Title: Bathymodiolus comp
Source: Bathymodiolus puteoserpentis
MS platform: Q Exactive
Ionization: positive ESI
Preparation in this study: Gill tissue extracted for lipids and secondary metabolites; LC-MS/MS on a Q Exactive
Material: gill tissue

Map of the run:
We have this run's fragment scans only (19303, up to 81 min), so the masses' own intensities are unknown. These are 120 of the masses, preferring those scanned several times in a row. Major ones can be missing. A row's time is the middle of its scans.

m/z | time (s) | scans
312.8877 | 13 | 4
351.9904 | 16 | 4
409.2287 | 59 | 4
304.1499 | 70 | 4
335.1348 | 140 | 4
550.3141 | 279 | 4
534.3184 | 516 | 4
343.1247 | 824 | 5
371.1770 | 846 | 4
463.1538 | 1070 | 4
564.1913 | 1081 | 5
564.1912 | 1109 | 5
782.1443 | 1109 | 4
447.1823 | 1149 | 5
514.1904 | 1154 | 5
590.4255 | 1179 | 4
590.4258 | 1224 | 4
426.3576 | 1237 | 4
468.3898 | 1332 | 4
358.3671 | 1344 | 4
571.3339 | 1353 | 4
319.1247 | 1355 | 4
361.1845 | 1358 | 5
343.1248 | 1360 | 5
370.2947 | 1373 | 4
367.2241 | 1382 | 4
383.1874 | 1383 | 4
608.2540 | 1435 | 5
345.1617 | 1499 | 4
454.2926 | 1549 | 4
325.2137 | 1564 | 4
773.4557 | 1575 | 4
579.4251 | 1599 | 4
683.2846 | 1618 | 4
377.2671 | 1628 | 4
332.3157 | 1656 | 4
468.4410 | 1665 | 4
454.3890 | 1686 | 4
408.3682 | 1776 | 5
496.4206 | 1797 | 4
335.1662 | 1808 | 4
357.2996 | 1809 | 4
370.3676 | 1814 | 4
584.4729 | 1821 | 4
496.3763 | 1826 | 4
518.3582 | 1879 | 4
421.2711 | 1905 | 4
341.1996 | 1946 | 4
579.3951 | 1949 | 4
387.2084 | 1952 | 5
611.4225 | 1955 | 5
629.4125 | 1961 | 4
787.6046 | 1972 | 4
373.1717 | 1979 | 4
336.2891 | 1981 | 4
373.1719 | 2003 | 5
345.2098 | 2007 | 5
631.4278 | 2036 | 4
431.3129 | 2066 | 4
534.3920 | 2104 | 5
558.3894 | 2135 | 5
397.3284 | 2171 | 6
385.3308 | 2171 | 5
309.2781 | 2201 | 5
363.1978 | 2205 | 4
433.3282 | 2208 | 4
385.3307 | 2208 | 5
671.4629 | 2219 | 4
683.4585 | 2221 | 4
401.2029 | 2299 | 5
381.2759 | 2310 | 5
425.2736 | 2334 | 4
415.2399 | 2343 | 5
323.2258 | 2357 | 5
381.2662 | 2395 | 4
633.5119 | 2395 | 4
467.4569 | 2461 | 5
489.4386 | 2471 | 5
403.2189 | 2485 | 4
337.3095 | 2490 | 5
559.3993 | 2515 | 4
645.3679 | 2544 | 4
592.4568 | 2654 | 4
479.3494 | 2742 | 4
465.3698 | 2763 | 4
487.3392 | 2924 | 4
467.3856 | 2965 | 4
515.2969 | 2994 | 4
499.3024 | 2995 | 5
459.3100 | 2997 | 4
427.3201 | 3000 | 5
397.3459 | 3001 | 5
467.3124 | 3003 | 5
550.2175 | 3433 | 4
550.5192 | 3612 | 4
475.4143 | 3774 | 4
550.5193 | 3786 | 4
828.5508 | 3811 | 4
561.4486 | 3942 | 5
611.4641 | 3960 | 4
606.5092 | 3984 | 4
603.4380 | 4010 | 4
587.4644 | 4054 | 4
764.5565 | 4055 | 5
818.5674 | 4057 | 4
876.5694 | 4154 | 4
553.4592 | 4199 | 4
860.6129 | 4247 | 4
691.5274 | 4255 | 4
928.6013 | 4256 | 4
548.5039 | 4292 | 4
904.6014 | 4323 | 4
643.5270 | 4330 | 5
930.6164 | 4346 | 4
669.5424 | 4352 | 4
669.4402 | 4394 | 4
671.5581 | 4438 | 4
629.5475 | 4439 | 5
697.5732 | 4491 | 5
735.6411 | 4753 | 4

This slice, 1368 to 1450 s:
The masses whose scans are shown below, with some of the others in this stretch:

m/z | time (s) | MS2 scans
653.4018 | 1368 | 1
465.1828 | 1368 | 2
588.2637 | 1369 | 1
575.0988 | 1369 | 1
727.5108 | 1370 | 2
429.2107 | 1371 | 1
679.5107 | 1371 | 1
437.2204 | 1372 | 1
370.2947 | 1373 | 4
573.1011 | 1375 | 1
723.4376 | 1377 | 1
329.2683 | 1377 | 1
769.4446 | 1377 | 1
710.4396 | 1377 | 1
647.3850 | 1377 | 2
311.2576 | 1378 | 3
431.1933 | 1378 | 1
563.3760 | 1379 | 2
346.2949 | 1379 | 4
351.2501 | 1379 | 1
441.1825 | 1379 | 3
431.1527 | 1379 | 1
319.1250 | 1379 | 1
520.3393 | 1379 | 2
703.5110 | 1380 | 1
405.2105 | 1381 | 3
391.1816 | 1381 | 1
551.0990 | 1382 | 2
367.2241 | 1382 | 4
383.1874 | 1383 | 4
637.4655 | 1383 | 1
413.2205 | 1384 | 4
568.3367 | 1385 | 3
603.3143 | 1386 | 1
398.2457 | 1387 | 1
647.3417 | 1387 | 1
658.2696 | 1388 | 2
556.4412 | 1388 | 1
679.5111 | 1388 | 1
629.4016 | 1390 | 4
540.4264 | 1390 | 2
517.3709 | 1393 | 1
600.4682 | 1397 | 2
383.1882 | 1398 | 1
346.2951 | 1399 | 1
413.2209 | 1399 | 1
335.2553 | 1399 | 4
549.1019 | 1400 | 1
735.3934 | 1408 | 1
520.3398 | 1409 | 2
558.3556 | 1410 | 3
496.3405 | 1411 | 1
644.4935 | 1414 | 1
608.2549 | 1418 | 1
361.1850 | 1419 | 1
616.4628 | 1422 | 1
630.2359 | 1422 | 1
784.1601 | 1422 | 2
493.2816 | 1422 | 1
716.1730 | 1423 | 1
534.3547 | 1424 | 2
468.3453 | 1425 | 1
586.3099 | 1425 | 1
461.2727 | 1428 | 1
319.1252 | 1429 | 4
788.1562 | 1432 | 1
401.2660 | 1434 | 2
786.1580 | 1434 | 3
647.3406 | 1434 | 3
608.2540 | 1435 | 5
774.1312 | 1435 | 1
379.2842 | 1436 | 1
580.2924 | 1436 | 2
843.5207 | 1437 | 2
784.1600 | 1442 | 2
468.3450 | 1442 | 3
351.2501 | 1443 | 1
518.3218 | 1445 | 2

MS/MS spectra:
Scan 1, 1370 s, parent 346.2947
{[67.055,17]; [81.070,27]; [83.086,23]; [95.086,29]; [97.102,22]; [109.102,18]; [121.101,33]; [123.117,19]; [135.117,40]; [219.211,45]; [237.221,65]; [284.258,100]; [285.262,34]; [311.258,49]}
The ion is C19H40NO4+. Class: Glycerolipids.
Assigned peaks: m/z 67.055 C5H7+; m/z 81.070 C6H9+; m/z 83.086 C6H11+; m/z 95.086 C7H11+; m/z 97.102 C7H13+; m/z 109.102 C8H13+; m/z 121.101 C9H13+; m/z 123.117 C9H15+; m/z 135.117 C10H15+; m/z 219.211 C16H27+; m/z 237.221 C16H29O+; m/z 284.258 C17H34NO2+ (loss of C2H6O2); m/z 311.258 C19H35O3+ (loss of H2O + NH3)

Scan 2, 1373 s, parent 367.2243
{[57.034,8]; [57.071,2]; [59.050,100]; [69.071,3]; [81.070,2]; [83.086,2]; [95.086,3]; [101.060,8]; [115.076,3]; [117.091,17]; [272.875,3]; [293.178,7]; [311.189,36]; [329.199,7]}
Likely the lipid MG 16:1 (C19H36O4, [M+K]+). This ion alone may not settle the call.
Assigned peaks: m/z 57.034 C3H5O+; m/z 59.050 C3H7O+; m/z 101.060 C5H9O2+; m/z 117.091 C6H13O2+

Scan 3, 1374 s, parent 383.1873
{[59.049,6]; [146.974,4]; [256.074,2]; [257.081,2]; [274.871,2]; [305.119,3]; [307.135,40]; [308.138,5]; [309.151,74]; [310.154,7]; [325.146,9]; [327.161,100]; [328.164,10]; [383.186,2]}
Probably not a sample metabolite as such: iron adduct ion, FeC14H37N3O3S+.

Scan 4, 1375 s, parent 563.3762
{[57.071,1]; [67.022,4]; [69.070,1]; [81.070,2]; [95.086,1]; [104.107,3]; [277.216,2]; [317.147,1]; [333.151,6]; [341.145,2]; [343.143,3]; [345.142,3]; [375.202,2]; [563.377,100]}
The ion is C27H56NaO10+. This ion alone may not settle the call.

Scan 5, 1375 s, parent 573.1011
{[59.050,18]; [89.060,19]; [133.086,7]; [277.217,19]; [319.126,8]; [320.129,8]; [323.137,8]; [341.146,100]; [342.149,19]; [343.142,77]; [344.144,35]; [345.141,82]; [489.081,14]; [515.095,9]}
By mass alone: 133.086 C6H13O3+, 89.060 C4H9O2+. Commonly read as 89.060 (polyethylene glycol unit), though other structures fit.

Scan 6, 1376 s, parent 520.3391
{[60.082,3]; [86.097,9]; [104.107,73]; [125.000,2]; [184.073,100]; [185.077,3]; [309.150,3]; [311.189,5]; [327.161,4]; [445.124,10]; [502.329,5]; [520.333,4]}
LPC 18:2, C26H50NO7P, [M+H]+; lysophosphatidylcholine by its class-specific fragments.
Assigned peaks: m/z 86.097 C5H12N+; m/z 104.107 C5H14NO+; m/z 184.073 C5H15NO4P+; m/z 502.329 C26H49NO6P+ (loss of H2O)

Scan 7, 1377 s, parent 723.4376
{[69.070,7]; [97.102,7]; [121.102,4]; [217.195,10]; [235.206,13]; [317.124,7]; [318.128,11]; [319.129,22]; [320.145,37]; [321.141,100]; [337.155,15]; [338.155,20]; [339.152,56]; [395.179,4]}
By mass alone: 97.102 C7H13+, 69.070 C5H9+.

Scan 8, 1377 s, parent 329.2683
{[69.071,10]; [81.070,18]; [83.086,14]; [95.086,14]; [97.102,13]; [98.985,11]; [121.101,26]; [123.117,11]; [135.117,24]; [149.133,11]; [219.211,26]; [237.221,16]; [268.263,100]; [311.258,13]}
The ion is C19H37O4+.
Assigned peaks: m/z 69.071 C5H9+; m/z 81.070 C6H9+; m/z 83.086 C6H11+; m/z 95.086 C7H11+; m/z 97.102 C7H13+; m/z 121.101 C9H13+; m/z 123.117 C9H15+; m/z 135.117 C10H15+; m/z 149.133 C11H17+; m/z 219.211 C16H27+; m/z 237.221 C16H29O+ (loss of C3H8O3)

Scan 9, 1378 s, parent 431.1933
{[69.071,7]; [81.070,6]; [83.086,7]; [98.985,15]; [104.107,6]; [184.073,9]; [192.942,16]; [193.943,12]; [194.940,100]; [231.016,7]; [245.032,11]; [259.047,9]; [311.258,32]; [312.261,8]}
By mass alone: 104.107 C5H14NO+, 83.086 C6H11+, 81.070 C6H9+, 69.071 C5H9+.

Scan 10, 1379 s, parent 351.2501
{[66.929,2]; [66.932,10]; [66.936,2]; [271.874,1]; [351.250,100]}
Appears at about the same time as scan 2, and together they fit one molecule, C19H36O4, as [M+K]+ there and [M+Na]+ here. That would make the ion C19H36NaO4+.

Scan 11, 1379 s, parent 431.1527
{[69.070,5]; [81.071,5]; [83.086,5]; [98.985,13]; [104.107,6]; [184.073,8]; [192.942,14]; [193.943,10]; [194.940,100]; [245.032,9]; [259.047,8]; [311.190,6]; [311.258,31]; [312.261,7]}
By mass alone: 104.107 C5H14NO+, 83.086 C6H11+, 81.071 C6H9+, 69.070 C5H9+.

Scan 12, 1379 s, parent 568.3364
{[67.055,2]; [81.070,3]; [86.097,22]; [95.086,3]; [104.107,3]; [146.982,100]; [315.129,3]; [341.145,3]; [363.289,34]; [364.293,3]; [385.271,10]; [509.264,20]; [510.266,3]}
Lipid LPC 20:3 (C28H52NO7P, [M+Na]+); chains and positions are not fixed.
Assigned peaks: m/z 86.097 C5H12N+; m/z 146.982 C2H5NaO4P+; m/z 509.264 C25H43NaO7P+ (loss of C3H9N)

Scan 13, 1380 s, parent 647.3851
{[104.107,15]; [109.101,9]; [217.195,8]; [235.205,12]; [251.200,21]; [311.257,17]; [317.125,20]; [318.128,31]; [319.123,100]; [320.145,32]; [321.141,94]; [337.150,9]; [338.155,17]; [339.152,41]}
By mass alone: 109.101 C8H13+, 104.107 C5H14NO+.

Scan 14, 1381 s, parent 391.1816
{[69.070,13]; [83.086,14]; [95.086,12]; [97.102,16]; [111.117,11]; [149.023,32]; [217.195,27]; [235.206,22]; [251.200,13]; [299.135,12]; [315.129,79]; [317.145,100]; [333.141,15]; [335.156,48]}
By mass alone: 111.117 C8H15+, 97.102 C7H13+, 95.086 C7H11+, 83.086 C6H11+, 69.070 C5H9+.

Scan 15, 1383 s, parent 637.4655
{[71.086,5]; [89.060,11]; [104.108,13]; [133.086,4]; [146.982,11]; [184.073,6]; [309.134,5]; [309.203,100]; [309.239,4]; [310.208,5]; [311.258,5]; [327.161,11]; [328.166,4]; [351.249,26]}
By mass alone: 104.108 C5H14NO+, 89.060 C4H9O2+, 71.086 C5H11+.

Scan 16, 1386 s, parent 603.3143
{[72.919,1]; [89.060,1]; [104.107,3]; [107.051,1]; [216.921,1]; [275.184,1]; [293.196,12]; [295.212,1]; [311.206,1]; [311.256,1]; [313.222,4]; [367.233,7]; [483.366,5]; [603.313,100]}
By mass alone: 104.107 C5H14NO+, 89.060 C4H9O2+. Commonly read as 104.107 (choline), though other structures fit.

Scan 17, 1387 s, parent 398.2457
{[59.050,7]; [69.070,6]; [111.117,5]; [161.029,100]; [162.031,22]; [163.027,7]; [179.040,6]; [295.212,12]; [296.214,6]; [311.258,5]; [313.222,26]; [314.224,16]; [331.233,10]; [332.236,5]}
By mass alone: 69.070 C5H9+, 59.050 C3H7O+.

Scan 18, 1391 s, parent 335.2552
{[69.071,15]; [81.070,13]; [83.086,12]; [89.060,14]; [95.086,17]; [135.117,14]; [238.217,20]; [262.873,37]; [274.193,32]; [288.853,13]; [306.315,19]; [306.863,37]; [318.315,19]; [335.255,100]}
By mass alone: 135.117 C10H15+, 95.086 C7H11+, 89.060 C4H9O2+, 83.086 C6H11+, 81.070 C6H9+, 69.071 C5H9+. Commonly read as 89.060 (polyethylene glycol unit), though other structures fit.

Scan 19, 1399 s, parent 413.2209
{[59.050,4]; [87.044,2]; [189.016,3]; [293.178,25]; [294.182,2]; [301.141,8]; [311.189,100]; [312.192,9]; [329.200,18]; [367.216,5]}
Ranked ion formulas (unconfirmed): C19H33N4O4S+, score 0.10.

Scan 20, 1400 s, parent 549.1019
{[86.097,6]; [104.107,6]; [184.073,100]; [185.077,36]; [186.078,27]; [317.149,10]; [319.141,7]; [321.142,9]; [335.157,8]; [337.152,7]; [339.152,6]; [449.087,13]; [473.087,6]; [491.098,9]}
By mass alone: 104.107 C5H14NO+, 86.097 C5H12N+.

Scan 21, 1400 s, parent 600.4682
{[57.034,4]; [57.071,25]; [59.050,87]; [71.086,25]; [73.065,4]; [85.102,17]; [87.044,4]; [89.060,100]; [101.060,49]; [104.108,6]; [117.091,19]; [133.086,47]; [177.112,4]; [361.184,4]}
[M+NH4]+ of C30H62O10: Polidocanol, CCCCCCCCCCCCOCCOCCOCCOCCOCCOCCOCCOCCOCCO, or an isomer much like it. Class: Organooxygen compounds.
Chance of each structure for C30H62O10 [M+NH4]+: Polidocanol, CCCCCCCCCCCCOCCOCCOCCOCCOCCOCCOCCOCCOCCO (40%); CCCCCCCCCCOCC(C)OCC(C)OCCOCCOCCOCCOCCOCCOCCO (34%); none of these (26%)
Assigned peaks: m/z 57.034 C3H5O+; m/z 57.071 C4H9+; m/z 59.050 C3H7O+; m/z 71.086 C5H11+; m/z 73.065 C4H9O+; m/z 85.102 C6H13+; m/z 89.060 C4H9O2+; m/z 101.060 C5H9O2+; m/z 117.091 C6H13O2+; m/z 133.086 C6H13O3+; m/z 177.112 C8H17O4+

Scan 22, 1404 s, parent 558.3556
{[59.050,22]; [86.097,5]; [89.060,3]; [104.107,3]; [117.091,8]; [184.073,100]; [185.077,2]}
Level 3: LPC 21:4 | C29H52NO7P | [M+H]+.
Assigned peaks: m/z 59.050 C3H7O+; m/z 86.097 C5H12N+; m/z 117.091 C6H13O2+; m/z 184.073 C5H15NO4P+

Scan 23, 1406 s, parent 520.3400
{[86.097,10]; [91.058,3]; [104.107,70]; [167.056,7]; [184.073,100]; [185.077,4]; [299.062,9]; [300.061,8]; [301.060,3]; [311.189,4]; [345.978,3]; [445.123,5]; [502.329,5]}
LPC 18:2, C26H50NO7P, [M+H]+; lysophosphatidylcholine by its class-specific fragments.
Assigned peaks: m/z 86.097 C5H12N+; m/z 104.107 C5H14NO+; m/z 184.073 C5H15NO4P+; m/z 502.329 C26H49NO6P+ (loss of H2O)

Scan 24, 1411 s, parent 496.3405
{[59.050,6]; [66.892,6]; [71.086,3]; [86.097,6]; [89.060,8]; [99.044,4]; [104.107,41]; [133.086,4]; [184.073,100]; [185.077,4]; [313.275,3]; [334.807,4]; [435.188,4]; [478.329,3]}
Level 3: LPC 16:0 | C24H50NO7P | [M+H]+. Branching and the place of the chain on the backbone are not determined.
Assigned peaks: m/z 59.050 C3H7O+; m/z 86.097 C5H12N+; m/z 99.044 C5H7O2+; m/z 104.107 C5H14NO+; m/z 184.073 C5H15NO4P+

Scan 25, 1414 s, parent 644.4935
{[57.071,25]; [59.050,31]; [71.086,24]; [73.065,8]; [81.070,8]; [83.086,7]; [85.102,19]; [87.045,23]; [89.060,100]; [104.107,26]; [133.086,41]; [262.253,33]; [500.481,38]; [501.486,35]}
The ion is C32H70NO11+.
Assigned peaks: m/z 57.071 C4H9+; m/z 59.050 C3H7O+; m/z 71.086 C5H11+; m/z 73.065 C4H9O+; m/z 81.070 C6H9+; m/z 83.086 C6H11+; m/z 85.102 C6H13+; m/z 87.045 C4H7O2+; m/z 89.060 C4H9O2+; m/z 133.086 C6H13O3+

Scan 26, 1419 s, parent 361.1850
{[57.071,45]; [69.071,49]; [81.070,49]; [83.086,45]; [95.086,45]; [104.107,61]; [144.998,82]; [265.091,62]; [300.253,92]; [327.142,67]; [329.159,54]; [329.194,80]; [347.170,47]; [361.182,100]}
Precursor loses CH4O to 329.159. By mass alone: 104.107 C5H14NO+, 95.086 C7H11+, 83.086 C6H11+, 81.070 C6H9+, 69.071 C5H9+. Commonly read as 104.107 (choline), though other structures fit.

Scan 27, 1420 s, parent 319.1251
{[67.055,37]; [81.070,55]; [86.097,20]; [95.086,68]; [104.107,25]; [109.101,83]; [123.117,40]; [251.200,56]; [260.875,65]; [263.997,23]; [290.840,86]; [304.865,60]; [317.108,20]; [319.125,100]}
By mass alone: 123.117 C9H15+, 109.101 C8H13+, 104.107 C5H14NO+, 95.086 C7H11+, 86.097 C5H12N+, 81.070 C6H9+, 67.055 C5H7+. Commonly read as 104.107 (choline), 86.097 (leucine or isoleucine immonium), though other structures fit.

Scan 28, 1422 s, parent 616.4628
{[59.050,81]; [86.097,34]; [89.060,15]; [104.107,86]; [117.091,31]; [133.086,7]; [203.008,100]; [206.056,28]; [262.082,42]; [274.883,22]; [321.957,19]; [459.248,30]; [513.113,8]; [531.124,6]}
Best ion formula, uncertain: C30H66NO11+. This ion alone may not settle the call.
Assigned peaks: m/z 59.050 C3H7O+; m/z 89.060 C4H9O2+; m/z 117.091 C6H13O2+; m/z 133.086 C6H13O3+

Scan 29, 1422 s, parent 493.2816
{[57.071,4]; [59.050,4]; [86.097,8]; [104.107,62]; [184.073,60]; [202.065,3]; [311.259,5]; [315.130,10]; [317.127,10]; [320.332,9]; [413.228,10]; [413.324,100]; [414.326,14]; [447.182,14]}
By mass alone: 104.107 C5H14NO+, 86.097 C5H12N+. Commonly read as 104.107 (choline), though other structures fit.

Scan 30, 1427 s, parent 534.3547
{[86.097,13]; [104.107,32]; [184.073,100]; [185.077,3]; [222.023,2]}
Fragments are those of a lysophosphatidylcholine. Mass fits LPC 19:2, C27H52NO7P, as [M+H]+.
Assigned peaks: m/z 86.097 C5H12N+; m/z 104.107 C5H14NO+; m/z 184.073 C5H15NO4P+

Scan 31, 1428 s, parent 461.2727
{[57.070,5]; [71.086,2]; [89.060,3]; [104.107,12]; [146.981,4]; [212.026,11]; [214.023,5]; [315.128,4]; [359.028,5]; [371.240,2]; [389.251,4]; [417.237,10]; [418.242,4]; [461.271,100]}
By mass alone: 104.107 C5H14NO+, 89.060 C4H9O2+, 71.086 C5H11+, 57.070 C4H9+. Commonly read as 104.107 (choline), 89.060 (polyethylene glycol unit), though other structures fit.

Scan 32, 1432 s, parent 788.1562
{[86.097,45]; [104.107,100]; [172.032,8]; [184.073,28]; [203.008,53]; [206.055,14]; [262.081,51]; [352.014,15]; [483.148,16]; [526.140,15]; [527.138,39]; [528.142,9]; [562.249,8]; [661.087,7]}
By mass alone: 104.107 C5H14NO+, 86.097 C5H12N+. Commonly read as 104.107 (choline), though other structures fit.

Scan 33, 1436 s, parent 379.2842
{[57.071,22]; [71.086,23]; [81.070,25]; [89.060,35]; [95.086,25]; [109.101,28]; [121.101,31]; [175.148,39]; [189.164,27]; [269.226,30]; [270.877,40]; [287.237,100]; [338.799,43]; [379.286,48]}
The ion is C23H39O4+.
Assigned peaks: m/z 57.071 C4H9+; m/z 71.086 C5H11+; m/z 81.070 C6H9+; m/z 95.086 C7H11+; m/z 109.101 C8H13+; m/z 121.101 C9H13+; m/z 175.148 C13H19+; m/z 189.164 C14H21+; m/z 269.226 C20H29+; m/z 379.286 C23H39O4+ (precursor)

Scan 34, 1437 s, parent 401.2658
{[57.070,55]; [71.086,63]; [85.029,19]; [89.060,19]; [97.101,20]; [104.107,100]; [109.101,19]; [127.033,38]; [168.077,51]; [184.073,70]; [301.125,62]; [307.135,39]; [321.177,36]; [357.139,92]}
By mass alone: 109.101 C8H13+, 104.107 C5H14NO+, 97.101 C7H13+, 89.060 C4H9O2+, 85.029 C4H5O2+, 71.086 C5H11+, 57.070 C4H9+. Commonly read as 104.107 (choline), 89.060 (polyethylene glycol unit), though other structures fit.

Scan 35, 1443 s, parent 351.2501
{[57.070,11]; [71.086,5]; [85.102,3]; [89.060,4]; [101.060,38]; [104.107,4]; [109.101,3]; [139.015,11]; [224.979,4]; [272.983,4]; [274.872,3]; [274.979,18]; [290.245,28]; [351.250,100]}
By mass alone: 109.101 C8H13+, 104.107 C5H14NO+, 101.060 C5H9O2+, 89.060 C4H9O2+, 85.102 C6H13+, 71.086 C5H11+, 57.070 C4H9+.

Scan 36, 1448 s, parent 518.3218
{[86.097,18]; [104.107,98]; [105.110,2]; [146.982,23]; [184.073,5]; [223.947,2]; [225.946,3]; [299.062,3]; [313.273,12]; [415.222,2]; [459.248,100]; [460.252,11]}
C24H50NO7P, seen as [M+Na]+: LPC 16:0.
Assigned peaks: m/z 86.097 C5H12N+; m/z 104.107 C5H14NO+; m/z 146.982 C2H5NaO4P+; m/z 415.222 C19H37NaO6P+; m/z 459.248 C21H41NaO7P+ (loss of C3H9N)

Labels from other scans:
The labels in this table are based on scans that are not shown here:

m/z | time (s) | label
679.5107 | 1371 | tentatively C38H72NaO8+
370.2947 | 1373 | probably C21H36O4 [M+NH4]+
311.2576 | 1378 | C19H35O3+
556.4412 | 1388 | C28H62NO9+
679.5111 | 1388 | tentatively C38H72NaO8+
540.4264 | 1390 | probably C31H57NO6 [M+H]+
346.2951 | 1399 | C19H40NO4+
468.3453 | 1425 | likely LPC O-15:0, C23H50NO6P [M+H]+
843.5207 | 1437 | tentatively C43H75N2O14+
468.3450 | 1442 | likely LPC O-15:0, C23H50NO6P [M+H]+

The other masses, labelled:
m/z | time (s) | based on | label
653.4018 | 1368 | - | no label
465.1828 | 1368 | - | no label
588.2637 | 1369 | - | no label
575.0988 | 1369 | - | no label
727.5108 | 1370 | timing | probably [2M+Na]+ of the molecule that gives 370.2947 (C21H36O4)
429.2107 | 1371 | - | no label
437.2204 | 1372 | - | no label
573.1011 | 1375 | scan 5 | no label
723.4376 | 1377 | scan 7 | no label
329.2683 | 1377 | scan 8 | C19H37O4+
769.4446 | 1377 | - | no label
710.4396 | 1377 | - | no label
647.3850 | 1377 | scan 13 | no label
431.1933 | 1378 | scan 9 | no label
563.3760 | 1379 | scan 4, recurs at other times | probably C27H56NaO10+ (perhaps background, or a peak's tail)
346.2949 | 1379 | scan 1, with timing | probably [M+NH4]+ of the molecule that gives 367.2241 (likely MG 16:1)
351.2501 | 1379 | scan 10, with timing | probably [M+Na]+ of the molecule that gives 367.2241 (likely MG 16:1)
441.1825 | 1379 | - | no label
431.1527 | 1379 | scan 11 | no label
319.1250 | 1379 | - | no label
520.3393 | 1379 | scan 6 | LPC 18:2, C26H50NO7P [M+H]+
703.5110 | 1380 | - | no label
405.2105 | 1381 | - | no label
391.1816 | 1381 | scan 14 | no label
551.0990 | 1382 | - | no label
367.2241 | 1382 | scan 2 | likely MG 16:1, C19H36O4 [M+K]+
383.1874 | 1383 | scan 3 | probably an iron adduct ion
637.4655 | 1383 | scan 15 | no label
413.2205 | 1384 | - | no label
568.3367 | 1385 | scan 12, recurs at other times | LPC 20:3, C28H52NO7P [M+Na]+ (perhaps background, or a peak's tail)
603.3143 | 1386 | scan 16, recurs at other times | no label (perhaps background, or a peak's tail)
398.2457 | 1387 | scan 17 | no label
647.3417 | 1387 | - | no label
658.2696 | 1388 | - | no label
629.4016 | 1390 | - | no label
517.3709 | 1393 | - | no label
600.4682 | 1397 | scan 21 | Polidocanol or an isomer, C30H62O10 [M+NH4]+, usually a lab contaminant
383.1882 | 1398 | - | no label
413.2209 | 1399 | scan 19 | no label
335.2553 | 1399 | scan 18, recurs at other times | no label (perhaps background, or a peak's tail)
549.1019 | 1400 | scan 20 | no label
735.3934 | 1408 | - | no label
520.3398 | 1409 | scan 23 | LPC 18:2, C26H50NO7P [M+H]+
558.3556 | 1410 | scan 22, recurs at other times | LPC 21:4, C29H52NO7P [M+H]+ (perhaps background, or a peak's tail)
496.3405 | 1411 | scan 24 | LPC 16:0, C24H50NO7P [M+H]+
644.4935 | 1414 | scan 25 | C32H70NO11+
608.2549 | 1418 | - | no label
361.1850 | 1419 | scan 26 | no label
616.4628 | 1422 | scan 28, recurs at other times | tentatively C30H66NO11+ (perhaps background, or a peak's tail)
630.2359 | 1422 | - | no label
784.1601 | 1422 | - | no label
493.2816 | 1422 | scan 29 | no label
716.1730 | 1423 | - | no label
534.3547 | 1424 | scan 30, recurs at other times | LPC 19:2, C27H52NO7P [M+H]+ (perhaps background, or a peak's tail)
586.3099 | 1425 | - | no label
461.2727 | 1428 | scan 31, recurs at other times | no label (perhaps background, or a peak's tail)
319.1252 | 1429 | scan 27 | no label
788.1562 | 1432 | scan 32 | no label
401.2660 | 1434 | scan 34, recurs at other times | no label (perhaps background, or a peak's tail)
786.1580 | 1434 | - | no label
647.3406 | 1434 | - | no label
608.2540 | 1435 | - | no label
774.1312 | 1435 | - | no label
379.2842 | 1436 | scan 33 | C23H39O4+
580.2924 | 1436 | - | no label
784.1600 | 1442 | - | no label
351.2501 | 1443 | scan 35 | no label
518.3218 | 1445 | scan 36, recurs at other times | putatively LPC 16:0, C24H50NO7P [M+Na]+ (perhaps background, or a peak's tail)

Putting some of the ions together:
- At 1373 s, 2 masses probably come from one molecule, C21H36O4: 370.2947 [M+NH4]+ and 727.5108 [2M+Na]+.
- At 1382 s, 3 masses probably come from one molecule, likely MG 16:1 (C19H36O4): 367.2241 [M+K]+, 351.2501 [M+Na]+ and 346.2949 [M+NH4]+.